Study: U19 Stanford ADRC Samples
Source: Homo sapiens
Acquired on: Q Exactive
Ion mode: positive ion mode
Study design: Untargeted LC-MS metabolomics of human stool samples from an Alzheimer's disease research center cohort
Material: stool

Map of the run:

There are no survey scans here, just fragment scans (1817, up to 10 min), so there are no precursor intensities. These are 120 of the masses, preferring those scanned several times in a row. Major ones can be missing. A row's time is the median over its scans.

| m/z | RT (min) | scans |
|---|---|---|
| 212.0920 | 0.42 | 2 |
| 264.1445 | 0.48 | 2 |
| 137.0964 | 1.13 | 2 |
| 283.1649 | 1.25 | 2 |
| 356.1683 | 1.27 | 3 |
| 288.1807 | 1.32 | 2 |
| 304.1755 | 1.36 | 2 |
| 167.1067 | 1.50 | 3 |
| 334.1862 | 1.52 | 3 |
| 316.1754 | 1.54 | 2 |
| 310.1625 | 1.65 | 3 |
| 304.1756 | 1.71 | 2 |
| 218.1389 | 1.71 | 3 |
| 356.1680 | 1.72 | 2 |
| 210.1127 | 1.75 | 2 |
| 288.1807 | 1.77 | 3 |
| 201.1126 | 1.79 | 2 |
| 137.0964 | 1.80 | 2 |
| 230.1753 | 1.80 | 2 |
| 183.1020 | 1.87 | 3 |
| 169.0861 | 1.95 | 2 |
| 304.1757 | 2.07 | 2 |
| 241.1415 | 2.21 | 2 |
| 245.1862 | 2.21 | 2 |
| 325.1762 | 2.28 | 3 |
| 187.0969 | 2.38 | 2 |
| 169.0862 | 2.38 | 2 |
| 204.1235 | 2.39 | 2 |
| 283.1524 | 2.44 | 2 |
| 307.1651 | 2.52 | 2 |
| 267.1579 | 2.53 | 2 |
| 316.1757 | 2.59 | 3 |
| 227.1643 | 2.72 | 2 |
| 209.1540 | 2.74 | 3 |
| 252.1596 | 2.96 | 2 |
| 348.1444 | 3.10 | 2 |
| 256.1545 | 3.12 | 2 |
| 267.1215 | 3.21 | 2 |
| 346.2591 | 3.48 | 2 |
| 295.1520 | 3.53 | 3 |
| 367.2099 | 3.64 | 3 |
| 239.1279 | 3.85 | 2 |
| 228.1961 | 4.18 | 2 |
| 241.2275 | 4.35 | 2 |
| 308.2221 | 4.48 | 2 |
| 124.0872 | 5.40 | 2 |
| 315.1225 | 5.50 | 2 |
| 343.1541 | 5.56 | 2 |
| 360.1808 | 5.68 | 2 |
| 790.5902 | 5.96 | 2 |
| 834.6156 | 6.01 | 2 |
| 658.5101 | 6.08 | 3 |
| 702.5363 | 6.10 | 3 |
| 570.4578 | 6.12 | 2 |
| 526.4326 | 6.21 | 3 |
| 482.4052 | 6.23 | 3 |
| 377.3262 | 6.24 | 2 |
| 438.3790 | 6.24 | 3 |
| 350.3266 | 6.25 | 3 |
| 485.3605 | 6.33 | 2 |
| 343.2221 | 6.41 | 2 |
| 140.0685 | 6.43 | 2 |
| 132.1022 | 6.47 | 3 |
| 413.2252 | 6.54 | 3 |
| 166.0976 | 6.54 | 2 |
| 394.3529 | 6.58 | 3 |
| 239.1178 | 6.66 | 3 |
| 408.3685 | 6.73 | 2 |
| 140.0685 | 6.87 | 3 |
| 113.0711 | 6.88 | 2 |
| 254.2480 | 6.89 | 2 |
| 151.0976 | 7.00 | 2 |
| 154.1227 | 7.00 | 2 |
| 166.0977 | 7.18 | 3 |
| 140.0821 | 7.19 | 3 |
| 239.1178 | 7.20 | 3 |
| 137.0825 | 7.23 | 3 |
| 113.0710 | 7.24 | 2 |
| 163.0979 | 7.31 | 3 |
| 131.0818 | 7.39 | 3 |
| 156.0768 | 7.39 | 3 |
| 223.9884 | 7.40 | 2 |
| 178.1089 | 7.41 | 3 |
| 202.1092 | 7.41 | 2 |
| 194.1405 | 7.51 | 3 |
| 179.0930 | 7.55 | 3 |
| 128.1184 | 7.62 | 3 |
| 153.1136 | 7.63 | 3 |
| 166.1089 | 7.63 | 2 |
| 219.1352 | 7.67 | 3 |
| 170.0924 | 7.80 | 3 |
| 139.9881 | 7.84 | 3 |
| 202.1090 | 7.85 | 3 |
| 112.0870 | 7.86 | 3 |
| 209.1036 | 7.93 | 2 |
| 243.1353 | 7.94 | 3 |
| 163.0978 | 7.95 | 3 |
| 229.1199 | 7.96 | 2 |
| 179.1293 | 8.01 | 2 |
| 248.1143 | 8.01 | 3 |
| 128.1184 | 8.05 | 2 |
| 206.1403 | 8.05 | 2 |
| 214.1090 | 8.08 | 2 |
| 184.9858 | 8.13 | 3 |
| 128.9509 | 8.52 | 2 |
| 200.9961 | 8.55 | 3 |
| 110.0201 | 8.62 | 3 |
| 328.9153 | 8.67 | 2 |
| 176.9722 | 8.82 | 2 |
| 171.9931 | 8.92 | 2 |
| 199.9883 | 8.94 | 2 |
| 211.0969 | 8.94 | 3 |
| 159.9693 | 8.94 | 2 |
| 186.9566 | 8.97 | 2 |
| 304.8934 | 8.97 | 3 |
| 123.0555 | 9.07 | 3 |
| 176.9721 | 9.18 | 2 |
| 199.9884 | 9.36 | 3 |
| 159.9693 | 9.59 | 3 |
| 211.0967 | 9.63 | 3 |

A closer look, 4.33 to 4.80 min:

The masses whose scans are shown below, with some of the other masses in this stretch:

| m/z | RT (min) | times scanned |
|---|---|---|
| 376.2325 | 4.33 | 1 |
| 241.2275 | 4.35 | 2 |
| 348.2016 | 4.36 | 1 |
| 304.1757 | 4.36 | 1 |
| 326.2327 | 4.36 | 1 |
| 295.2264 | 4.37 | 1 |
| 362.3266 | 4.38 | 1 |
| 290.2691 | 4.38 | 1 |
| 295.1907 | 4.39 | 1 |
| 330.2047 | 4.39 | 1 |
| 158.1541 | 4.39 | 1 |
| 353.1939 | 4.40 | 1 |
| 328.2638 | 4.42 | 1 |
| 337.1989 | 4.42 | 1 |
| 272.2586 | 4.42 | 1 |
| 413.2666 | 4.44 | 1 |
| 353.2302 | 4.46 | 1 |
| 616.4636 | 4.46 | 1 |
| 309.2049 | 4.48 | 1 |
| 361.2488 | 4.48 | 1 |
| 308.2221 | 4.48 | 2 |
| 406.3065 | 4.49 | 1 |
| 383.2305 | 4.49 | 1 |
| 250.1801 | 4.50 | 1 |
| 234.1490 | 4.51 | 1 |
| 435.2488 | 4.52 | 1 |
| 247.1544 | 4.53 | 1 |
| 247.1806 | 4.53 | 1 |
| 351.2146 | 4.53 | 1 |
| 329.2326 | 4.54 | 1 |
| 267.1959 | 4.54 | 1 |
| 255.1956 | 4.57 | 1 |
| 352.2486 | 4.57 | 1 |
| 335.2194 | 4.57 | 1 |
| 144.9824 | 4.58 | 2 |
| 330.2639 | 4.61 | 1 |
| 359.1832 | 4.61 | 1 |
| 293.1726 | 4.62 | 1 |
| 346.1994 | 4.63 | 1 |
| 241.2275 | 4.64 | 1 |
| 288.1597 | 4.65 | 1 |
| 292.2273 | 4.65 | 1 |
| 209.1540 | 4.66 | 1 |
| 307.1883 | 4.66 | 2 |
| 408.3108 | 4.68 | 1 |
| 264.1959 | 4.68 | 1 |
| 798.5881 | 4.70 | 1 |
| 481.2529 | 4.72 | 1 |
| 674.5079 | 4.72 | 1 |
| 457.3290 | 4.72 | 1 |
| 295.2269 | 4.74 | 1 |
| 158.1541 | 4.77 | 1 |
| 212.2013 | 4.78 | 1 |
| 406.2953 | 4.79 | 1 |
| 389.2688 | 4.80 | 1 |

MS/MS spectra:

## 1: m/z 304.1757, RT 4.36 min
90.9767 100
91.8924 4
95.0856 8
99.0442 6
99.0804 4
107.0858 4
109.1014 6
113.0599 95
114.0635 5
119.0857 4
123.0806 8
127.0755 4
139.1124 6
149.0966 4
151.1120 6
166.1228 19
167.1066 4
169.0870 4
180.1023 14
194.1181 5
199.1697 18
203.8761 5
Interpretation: Likely formula C14H22O6 ([M+NH4]+, ion C14H26NO6+). A better scan would help confirm this. Confidence 0.89.
Structure candidates for C14H22O6 [M+NH4]+, most likely first:
- C=C(C)C(=O)OCCOCCOCCOC(=O)C(=C)C: 0.41
- other: 0.59
Fragment ions:
- 95.0856 = C7H11+
- 99.0442 = C5H7O2+
- 99.0804 = C6H11O+
- 107.0858 = C8H11+ (C6H15NO6 lost)
- 109.1014 = C8H13+ (C6H13NO6 lost)
- 113.0599 = C6H9O2+ (C8H17NO4 lost)
- 119.0857 = C9H11+
- 123.0806 = C8H11O+ (C6H15NO5 lost)
- 127.0755 = C7H11O2+ (C7H15NO4 lost)
- 139.1124 = C9H15O+ (C5H11NO5 lost)
- 149.0966 = C10H13O+
- 151.1120 = C10H15O+ (C4H11NO5 lost)
- 166.1228 = C10H16NO+ (C4H10O5 lost)
- 167.1066 = C10H15O2+ (C4H11NO4 lost)
- 169.0870 = C9H13O3+ (C5H13NO3 lost)
- 194.1181 = C11H16NO2+
- 199.1697 = C12H23O2+ (C2H3NO4 lost)

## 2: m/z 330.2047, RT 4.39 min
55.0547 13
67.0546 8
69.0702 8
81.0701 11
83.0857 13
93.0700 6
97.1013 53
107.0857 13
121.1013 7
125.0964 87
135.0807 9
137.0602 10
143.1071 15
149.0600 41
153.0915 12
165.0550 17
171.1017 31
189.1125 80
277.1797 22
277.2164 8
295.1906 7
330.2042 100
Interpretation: Best ion formula, uncertain: C18H29NNaO3+. Another ion of the same compound would help confirm this. Confidence 0.89.
Fragment ions:
- 55.0547 = C4H7+
- 67.0546 = C5H7+
- 69.0702 = C5H9+
- 81.0701 = C6H9+
- 83.0857 = C6H11+
- 93.0700 = C7H9+
- 97.1013 = C7H13+
- 107.0857 = C8H11+
- 121.1013 = C9H13+
- 125.0964 = C8H13O+
- 135.0807 = C9H11O+ (C9H18NNaO2 lost)
- 137.0602 = C8H9O2+ (C10H20NNaO lost)
- 143.1071 = C8H15O2+ (C10H14NNaO lost)
- 149.0600 = C9H9O2+ (C9H20NNaO lost)
- 153.0915 = C9H13O2+ (C9H16NNaO lost)
- 165.0550 = C9H9O3+ (C9H20NNa lost)
- 171.1017 = C9H15O3+ (C9H14NNa lost)
- 277.1797 = C17H25O3+ (CH4NNa lost)
- 277.2164 = C18H29O2+ (NNaO lost)
- 330.2042 = precursor

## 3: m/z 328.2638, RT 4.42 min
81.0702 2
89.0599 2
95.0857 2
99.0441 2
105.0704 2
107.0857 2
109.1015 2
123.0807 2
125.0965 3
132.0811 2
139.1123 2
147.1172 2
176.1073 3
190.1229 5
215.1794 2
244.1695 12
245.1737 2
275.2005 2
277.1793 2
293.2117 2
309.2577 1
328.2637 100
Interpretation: Best ion formula, uncertain: C22H34NO+. Confidence 0.84.
Fragment ions:
- 81.0702 = C6H9+
- 95.0857 = C7H11+
- 105.0704 = C8H9+
- 107.0857 = C8H11+
- 109.1015 = C8H13+
- 123.0807 = C8H11O+
- 125.0965 = C8H13O+
- 132.0811 = C9H10N+ (C13H24O lost)
- 139.1123 = C9H15O+ (C13H19N lost)
- 147.1172 = C11H15+ (C11H19NO lost)
- 176.1073 = C11H14NO+ (C11H20 lost)
- 190.1229 = C12H16NO+ (C10H18 lost)
- 215.1794 = C16H23+ (C6H11NO lost)
- 244.1695 = C16H22NO+ (C6H12 lost)
- 328.2637 = precursor

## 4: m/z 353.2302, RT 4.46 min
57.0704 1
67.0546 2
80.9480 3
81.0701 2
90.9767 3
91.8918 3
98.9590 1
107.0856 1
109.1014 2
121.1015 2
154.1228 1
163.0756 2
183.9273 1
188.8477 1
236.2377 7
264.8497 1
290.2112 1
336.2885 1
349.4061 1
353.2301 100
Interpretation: Best ion formula, uncertain: C18H34NaO5+. A better scan would help confirm this.

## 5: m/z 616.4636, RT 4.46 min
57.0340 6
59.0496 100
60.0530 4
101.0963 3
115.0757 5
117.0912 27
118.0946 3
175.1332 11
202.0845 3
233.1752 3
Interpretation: [M+NH4]+ of C30H62O11, probably PPG (10), CC(O)COC(C)COC(C)COC(C)COC(C)COC(C)COC(C)COC(C)COC(C)COC(C)CO. Confidence 0.81. Likely class: Organooxygen compounds.
Structure candidates for C30H62O11 [M+NH4]+, most likely first:
- PPG (10), CC(O)COC(C)COC(C)COC(C)COC(C)COC(C)COC(C)COC(C)COC(C)COC(C)CO: 0.81
- CC(O)COC(C)COC(C)COC(C)COC(C)COCC(C)OCC(C)OCC(C)OCC(C)OCC(C)O: 0.06
- other: 0.13
Fragment ions:
- 57.0340 = C3H5O+
- 59.0496 = C3H7O+
- 115.0757 = C6H11O2+
- 117.0912 = C6H13O2+
- 175.1332 = C9H19O3+

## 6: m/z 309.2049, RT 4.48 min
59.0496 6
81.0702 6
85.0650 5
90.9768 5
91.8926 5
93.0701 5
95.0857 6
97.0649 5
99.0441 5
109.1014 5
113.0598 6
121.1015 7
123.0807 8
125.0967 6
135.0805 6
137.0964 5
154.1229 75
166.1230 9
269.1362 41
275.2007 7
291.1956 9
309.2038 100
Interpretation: Mass differences fit H2O to 291.1956. Low-mass fragments fit 137.0964 C9H13O+, 135.0805 C9H11O+, 125.0967 C8H13O+, 123.0807 C8H11O+, 121.1015 C9H13+, 113.0598 C6H9O2+, 109.1014 C8H13+, 99.0441 C5H7O2+, 97.0649 C6H9O+, 95.0857 C7H11+, 93.0701 C7H9+, 85.0650 C5H9O+, 81.0702 C6H9+, 59.0496 C3H7O+. No confident formula. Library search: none.

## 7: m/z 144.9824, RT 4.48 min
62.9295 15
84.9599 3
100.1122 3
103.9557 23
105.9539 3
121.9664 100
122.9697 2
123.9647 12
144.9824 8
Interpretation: Reads as inorganic or metal-containing ion. Confidence 0.80.

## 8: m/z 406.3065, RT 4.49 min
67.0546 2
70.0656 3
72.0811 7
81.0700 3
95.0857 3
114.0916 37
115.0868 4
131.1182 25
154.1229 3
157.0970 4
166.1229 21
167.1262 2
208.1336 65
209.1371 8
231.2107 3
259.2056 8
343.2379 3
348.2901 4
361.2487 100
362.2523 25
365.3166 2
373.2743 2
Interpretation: Best ion formula, uncertain: C23H40N3O3+. Confidence 0.67.
Fragment ions:
- 72.0811 = C4H10N+
- 114.0916 = C6H12NO+
- 131.1182 = C6H15N2O+
- 166.1229 = C10H16NO+
- 208.1336 = C12H18NO2+ (C11H22N2O lost)
- 259.2056 = C18H27O+ (C5H13N3O2 lost)
- 361.2487 = C21H33N2O3+ (C2H7N lost)

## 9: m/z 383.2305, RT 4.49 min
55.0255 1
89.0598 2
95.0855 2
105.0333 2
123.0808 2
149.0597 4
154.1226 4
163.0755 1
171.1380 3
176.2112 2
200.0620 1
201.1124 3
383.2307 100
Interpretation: Best ion formula, uncertain: C21H32N2NaO3+. Another ion of the same compound would help confirm this. Confidence 0.79.
Fragment ions:
- 95.0855 = C7H11+
- 105.0333 = C7H5O+
- 123.0808 = C8H11O+
- 149.0597 = C9H9O2+
- 154.1226 = C9H16NO+
- 163.0755 = C10H11O2+
- 171.1380 = C10H19O2+
- 201.1124 = C11H16NNaO+•
- 383.2307 = precursor

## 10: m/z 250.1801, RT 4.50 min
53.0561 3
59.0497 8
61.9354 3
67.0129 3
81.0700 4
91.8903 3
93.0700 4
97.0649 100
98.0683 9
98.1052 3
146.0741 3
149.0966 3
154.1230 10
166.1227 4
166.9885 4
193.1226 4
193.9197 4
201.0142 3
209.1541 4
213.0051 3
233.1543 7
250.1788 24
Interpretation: Candidate ion formulas, none certain: C15H24NO2+, score 0.83. Top candidate: [M+H]+ of C15H23NO2. Assuming C15H24NO2+: fragment formulas: 233.1543 C15H21O2+, 209.1541 C13H21O2+, 193.1226 C12H17O2+, 166.1227 C10H16NO+, 154.1230 C9H16NO+, 97.0649 C6H9O+, 93.0700 C7H9+, 81.0700 C6H9+, 59.0497 C3H7O+. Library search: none.

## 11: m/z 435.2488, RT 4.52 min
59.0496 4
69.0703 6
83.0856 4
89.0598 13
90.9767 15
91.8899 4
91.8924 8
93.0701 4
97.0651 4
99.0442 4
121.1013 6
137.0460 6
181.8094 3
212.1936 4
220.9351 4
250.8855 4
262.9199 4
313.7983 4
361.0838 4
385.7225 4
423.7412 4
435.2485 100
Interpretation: Low-mass fragments fit 137.0460 C5H5N4O+, 121.1013 C9H13+, 99.0442 C5H7O2+, 97.0651 C6H9O+, 93.0701 C7H9+, 89.0598 C4H9O2+, 83.0856 C6H11+, 69.0703 C5H9+, 59.0496 C3H7O+. No confident formula. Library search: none.

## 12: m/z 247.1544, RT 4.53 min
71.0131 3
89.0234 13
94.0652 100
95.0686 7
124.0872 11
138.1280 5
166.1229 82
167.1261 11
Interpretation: The ion is C12H23O5+. A better scan would help confirm this. Some main peaks are unassigned, so the spectrum may be mixed.

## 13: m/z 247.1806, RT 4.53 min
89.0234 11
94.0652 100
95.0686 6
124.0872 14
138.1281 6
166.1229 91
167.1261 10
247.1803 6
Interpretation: Candidate ion formulas, none certain: C15H23N2O+, score 0.71. Assuming C15H23N2O+: assigned ions: 166.1229 C10H16NO+, 138.1281 C9H16N+, 94.0652 C6H8N+. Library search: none.

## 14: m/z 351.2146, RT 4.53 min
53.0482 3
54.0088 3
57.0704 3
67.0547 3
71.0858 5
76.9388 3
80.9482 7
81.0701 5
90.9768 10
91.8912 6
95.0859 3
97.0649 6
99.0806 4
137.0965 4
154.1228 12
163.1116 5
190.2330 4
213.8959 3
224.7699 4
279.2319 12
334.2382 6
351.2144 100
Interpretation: The ion is C18H32NaO5+. A better scan would help confirm this.

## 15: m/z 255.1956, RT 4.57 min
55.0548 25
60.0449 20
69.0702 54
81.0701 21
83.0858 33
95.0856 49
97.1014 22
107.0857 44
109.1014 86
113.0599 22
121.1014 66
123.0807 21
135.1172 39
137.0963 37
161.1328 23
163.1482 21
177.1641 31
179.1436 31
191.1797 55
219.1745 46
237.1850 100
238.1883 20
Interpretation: Likely formula C15H26O3 ([M+H]+, ion C15H27O3+). Confidence 0.86.
Fragment ions:
- 55.0548 = C4H7+
- 69.0702 = C5H9+ (C10H18O3 lost)
- 81.0701 = C6H9+ (C9H18O3 lost)
- 83.0858 = C6H11+ (C9H16O3 lost)
- 95.0856 = C7H11+ (C8H16O3 lost)
- 97.1014 = C7H13+ (C8H14O3 lost)
- 107.0857 = C8H11+ (C7H16O3 lost)
- 109.1014 = C8H13+ (C7H14O3 lost)
- 113.0599 = C6H9O2+ (C9H18O lost)
- 121.1014 = C9H13+ (C6H14O3 lost)
- 123.0807 = C8H11O+ (C7H16O2 lost)
- 135.1172 = C10H15+ (C5H12O3 lost)
- 137.0963 = C9H13O+ (C6H14O2 lost)
- 161.1328 = C12H17+
- 163.1482 = C12H19+ (C3H8O3 lost)
- 177.1641 = C13H21+ (C2H6O3 lost)
- 179.1436 = C12H19O+ (C3H8O2 lost)
- 191.1797 = C14H23+ (CH2O2 + H2O lost)
- 219.1745 = C15H23O+ (2 H2O lost)
- 237.1850 = C15H25O2+ (H2O lost)

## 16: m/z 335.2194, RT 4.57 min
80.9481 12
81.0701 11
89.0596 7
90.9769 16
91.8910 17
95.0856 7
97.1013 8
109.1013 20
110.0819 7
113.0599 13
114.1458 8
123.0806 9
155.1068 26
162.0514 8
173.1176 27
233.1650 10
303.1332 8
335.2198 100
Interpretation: Likely formula C18H32O4 ([M+Na]+, ion C18H32NaO4+). A better scan would help confirm this. Confidence 0.71.
Fragment ions:
- 81.0701 = C6H9+
- 95.0856 = C7H11+
- 97.1013 = C7H13+
- 109.1013 = C8H13+
- 113.0599 = C6H9O2+
- 123.0806 = C8H11O+
- 155.1068 = C9H15O2+ (C9H17NaO2 lost)
- 173.1176 = C9H17O3+ (C9H15NaO lost)
- 335.2198 = precursor

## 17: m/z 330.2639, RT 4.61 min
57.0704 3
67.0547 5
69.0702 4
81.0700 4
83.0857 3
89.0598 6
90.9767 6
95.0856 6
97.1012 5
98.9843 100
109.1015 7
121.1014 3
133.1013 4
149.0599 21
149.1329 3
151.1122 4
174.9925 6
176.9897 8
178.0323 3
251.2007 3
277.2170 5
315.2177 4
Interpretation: Elutes with scan 16, and the two masses fit one molecule, C18H32O4, as [M+Na]+ there and [M+NH4]+ here. The ion is then C18H36NO4+.

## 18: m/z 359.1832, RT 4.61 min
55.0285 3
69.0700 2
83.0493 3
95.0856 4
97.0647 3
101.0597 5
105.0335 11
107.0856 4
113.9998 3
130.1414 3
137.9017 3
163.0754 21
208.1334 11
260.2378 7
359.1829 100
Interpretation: Best ion formula, uncertain: C19H28NaO5+. Another ion of the same compound would help confirm this. Confidence 0.79.
Fragment ions:
- 69.0700 = C5H9+
- 83.0493 = C5H7O+
- 95.0856 = C7H11+
- 97.0647 = C6H9O+
- 101.0597 = C5H9O2+
- 105.0335 = C7H5O+
- 107.0856 = C8H11+
- 163.0754 = C10H11O2+ (C9H17NaO3 lost)
- 359.1829 = precursor

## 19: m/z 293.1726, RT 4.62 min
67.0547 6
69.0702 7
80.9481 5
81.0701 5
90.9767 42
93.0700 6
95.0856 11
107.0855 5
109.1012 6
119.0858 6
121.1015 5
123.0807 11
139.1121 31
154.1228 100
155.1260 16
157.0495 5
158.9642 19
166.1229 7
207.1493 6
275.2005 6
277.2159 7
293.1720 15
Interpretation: The ion is C15H26NaO4+. A better scan would help confirm this. Some main peaks are unassigned, so the spectrum may be mixed.

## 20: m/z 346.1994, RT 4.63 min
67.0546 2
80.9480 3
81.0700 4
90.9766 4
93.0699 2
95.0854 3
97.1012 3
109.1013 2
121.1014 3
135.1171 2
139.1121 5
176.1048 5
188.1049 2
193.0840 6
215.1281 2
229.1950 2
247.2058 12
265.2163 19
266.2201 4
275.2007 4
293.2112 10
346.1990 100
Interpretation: Low-mass fragments fit 139.1121 C9H15O+, 135.1171 C10H15+, 121.1014 C9H13+, 109.1013 C8H13+, 97.1012 C7H13+, 95.0854 C7H11+, 93.0699 C7H9+, 81.0700 C6H9+, 67.0546 C5H7+. No confident formula. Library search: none.

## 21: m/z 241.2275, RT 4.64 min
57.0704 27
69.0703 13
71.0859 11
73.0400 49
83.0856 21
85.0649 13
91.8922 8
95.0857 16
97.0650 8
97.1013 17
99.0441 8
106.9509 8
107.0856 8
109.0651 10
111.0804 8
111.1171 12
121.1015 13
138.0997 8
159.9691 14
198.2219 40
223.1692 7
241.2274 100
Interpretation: Likely formula C14H28N2O ([M+H]+, ion C14H29N2O+). Confidence 0.70.
Fragment ions:
- 57.0704 = C4H9+ (C10H20N2O lost)
- 69.0703 = C5H9+ (C9H20N2O lost)
- 71.0859 = C5H11+ (C9H18N2O lost)
- 73.0400 = C2H5N2O+ (C12H24 lost)
- 83.0856 = C6H11+ (C8H18N2O lost)
- 85.0649 = C5H9O+ (C9H20N2 lost)
- 95.0857 = C7H11+ (C7H18N2O lost)
- 97.0650 = C6H9O+ (C8H20N2 lost)
- 97.1013 = C7H13+ (C7H16N2O lost)
- 107.0856 = C8H11+
- 109.0651 = C7H9O+
- 111.0804 = C7H11O+ (C7H18N2 lost)
- 111.1171 = C8H15+ (C6H14N2O lost)
- 121.1015 = C9H13+
- 198.2219 = C13H28N+ (HNCO lost)
- 241.2274 = precursor

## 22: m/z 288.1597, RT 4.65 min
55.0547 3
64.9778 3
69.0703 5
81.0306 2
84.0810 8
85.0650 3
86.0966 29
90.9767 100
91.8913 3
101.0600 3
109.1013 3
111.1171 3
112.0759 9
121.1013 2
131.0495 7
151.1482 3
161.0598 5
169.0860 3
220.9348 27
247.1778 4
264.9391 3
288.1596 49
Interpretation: Likely formula C17H21NO3 ([M+H]+, ion C17H22NO3+). Some main peaks are unassigned, so the spectrum may be mixed.

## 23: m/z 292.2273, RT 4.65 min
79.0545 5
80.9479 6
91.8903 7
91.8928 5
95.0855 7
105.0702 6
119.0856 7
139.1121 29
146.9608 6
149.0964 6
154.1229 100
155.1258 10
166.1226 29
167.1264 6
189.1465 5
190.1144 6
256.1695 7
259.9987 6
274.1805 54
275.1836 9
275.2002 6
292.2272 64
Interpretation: Likely formula C18H29NO2 ([M+H]+, ion C18H30NO2+). Confidence 0.90.
Structure candidates, most likely first:
- Nandrolone, CC12CCC3C4CCC(=O)C=C4CCC3C1CCC2O as [M+NH4]+: 0.07
- CCC1CCC(C(=O)NC(C=CC(C)=O)=CC(C)C)CC1 as [M+H]+: 0.04
- CC=CC(=CC(=CC)OC)NC(=O)C1CCC(CC)CC1 as [M+H]+: 0.04
- other: 0.85
Fragment ions:
- 79.0545 = C6H7+
- 95.0855 = C7H11+ (C11H19NO2 lost)
- 105.0702 = C8H9+ (C10H21NO2 lost)
- 119.0856 = C9H11+ (C9H19NO2 lost)
- 139.1121 = C9H15O+ (C9H15NO lost)
- 149.0964 = C10H13O+ (C8H17NO lost)
- 154.1229 = C9H16NO+ (C9H14O lost)
- 166.1226 = C10H16NO+ (C8H14O lost)
- 275.2002 = C18H27O2+ (NH3 lost)
- 292.2272 = precursor

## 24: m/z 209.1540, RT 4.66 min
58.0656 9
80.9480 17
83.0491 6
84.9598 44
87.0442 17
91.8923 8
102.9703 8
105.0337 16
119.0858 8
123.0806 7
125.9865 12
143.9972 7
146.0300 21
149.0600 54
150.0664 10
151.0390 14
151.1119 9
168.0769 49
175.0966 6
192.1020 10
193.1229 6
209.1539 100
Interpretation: The ion is C13H21O2+. Another ion of the same compound would help confirm this. Some main peaks are unassigned, so the spectrum may be mixed.

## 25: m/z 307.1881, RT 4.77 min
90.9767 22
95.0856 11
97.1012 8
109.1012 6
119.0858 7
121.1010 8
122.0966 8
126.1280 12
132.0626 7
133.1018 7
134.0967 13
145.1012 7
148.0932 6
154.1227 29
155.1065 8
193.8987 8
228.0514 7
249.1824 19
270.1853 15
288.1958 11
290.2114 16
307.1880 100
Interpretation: Low-mass fragments fit 154.1227 C9H16NO+, 134.0967 C9H12N+, 126.1280 C8H16N+, 122.0966 C8H12N+, 121.1010 C9H13+, 109.1012 C8H13+, 97.1012 C7H13+, 95.0856 C7H11+. No confident formula. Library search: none.

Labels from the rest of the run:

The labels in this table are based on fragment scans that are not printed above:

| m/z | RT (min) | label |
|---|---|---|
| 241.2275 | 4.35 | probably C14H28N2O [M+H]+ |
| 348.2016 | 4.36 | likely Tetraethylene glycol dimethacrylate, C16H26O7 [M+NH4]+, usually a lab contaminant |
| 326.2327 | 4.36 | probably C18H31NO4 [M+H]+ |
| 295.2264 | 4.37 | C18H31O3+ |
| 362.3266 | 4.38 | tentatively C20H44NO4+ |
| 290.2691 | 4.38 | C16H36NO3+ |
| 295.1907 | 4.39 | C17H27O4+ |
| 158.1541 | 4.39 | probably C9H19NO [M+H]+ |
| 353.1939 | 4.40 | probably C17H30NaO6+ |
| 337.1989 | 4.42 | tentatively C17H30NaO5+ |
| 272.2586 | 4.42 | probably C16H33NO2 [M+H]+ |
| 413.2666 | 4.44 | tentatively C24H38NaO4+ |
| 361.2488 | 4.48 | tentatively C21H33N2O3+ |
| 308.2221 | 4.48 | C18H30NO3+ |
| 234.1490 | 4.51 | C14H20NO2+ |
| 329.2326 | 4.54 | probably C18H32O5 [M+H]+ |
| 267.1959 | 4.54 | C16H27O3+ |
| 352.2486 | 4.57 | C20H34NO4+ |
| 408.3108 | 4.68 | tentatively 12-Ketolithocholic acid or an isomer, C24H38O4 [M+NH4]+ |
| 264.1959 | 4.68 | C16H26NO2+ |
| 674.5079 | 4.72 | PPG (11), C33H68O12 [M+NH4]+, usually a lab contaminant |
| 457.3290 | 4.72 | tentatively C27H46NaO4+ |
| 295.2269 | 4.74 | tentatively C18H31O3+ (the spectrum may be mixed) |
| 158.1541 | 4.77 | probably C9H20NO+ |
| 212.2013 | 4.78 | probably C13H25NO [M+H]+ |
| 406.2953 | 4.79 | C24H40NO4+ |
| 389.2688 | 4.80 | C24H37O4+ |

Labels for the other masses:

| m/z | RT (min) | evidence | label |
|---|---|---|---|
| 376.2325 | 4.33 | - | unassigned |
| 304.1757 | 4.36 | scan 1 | probably C14H22O6 [M+NH4]+ |
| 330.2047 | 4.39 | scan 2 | tentatively C18H29NNaO3+ |
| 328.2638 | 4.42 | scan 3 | tentatively C22H34NO+ |
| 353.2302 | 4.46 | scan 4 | tentatively C18H34NaO5+ |
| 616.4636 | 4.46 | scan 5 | likely PPG (10), C30H62O11 [M+NH4]+, usually a lab contaminant |
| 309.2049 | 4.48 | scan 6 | unassigned |
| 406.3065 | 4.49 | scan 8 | tentatively C23H40N3O3+ |
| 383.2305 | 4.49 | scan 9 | tentatively C21H32N2NaO3+ |
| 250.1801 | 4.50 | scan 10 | unassigned |
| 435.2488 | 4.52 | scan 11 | unassigned |
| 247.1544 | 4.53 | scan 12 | probably C12H23O5+ (the spectrum may be mixed) |
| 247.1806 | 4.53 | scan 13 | unassigned |
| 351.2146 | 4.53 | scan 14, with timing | probably [M+Na]+ of the molecule that gives 329.2326 (C18H32O5) |
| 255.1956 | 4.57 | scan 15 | probably C15H26O3 [M+H]+ |
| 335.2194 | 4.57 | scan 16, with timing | probably [M+Na]+ of the molecule that gives 330.2639 (C18H32O4) |
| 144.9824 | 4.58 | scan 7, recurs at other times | probably an inorganic or metal-containing ion (perhaps background, or a peak's tail) |
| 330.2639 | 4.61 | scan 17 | probably C18H32O4 [M+NH4]+ (the spectrum may be mixed) |
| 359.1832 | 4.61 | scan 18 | tentatively C19H28NaO5+ |
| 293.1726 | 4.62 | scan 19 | probably C15H26NaO4+ (the spectrum may be mixed) |
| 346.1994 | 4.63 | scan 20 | unassigned |
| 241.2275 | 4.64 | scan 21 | probably C14H28N2O [M+H]+ |
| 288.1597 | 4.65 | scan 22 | probably C17H21NO3 [M+H]+ (the spectrum may be mixed) |
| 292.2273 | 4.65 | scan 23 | probably C18H29NO2 [M+H]+ |
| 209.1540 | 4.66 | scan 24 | probably C13H21O2+ (the spectrum may be mixed) |
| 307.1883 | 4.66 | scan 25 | unassigned |
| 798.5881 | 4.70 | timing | probably [2M+NH4]+ of the molecule that gives 408.3108 (tentatively 12-Ketolithocholic acid or an isomer) |
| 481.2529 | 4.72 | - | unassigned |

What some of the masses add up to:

- At 4.54 min, 2 masses probably come from one molecule, C18H32O5: 329.2326 [M+H]+ and 351.2146 [M+Na]+.
- At 4.61 min, 2 masses probably come from one molecule, C18H32O4: 330.2639 [M+NH4]+ and 335.2194 [M+Na]+.
- At 4.68 min, 2 masses probably come from one molecule, tentatively 12-Ketolithocholic acid or an isomer (C24H38O4): 408.3108 [M+NH4]+ and 798.5881 [2M+NH4]+.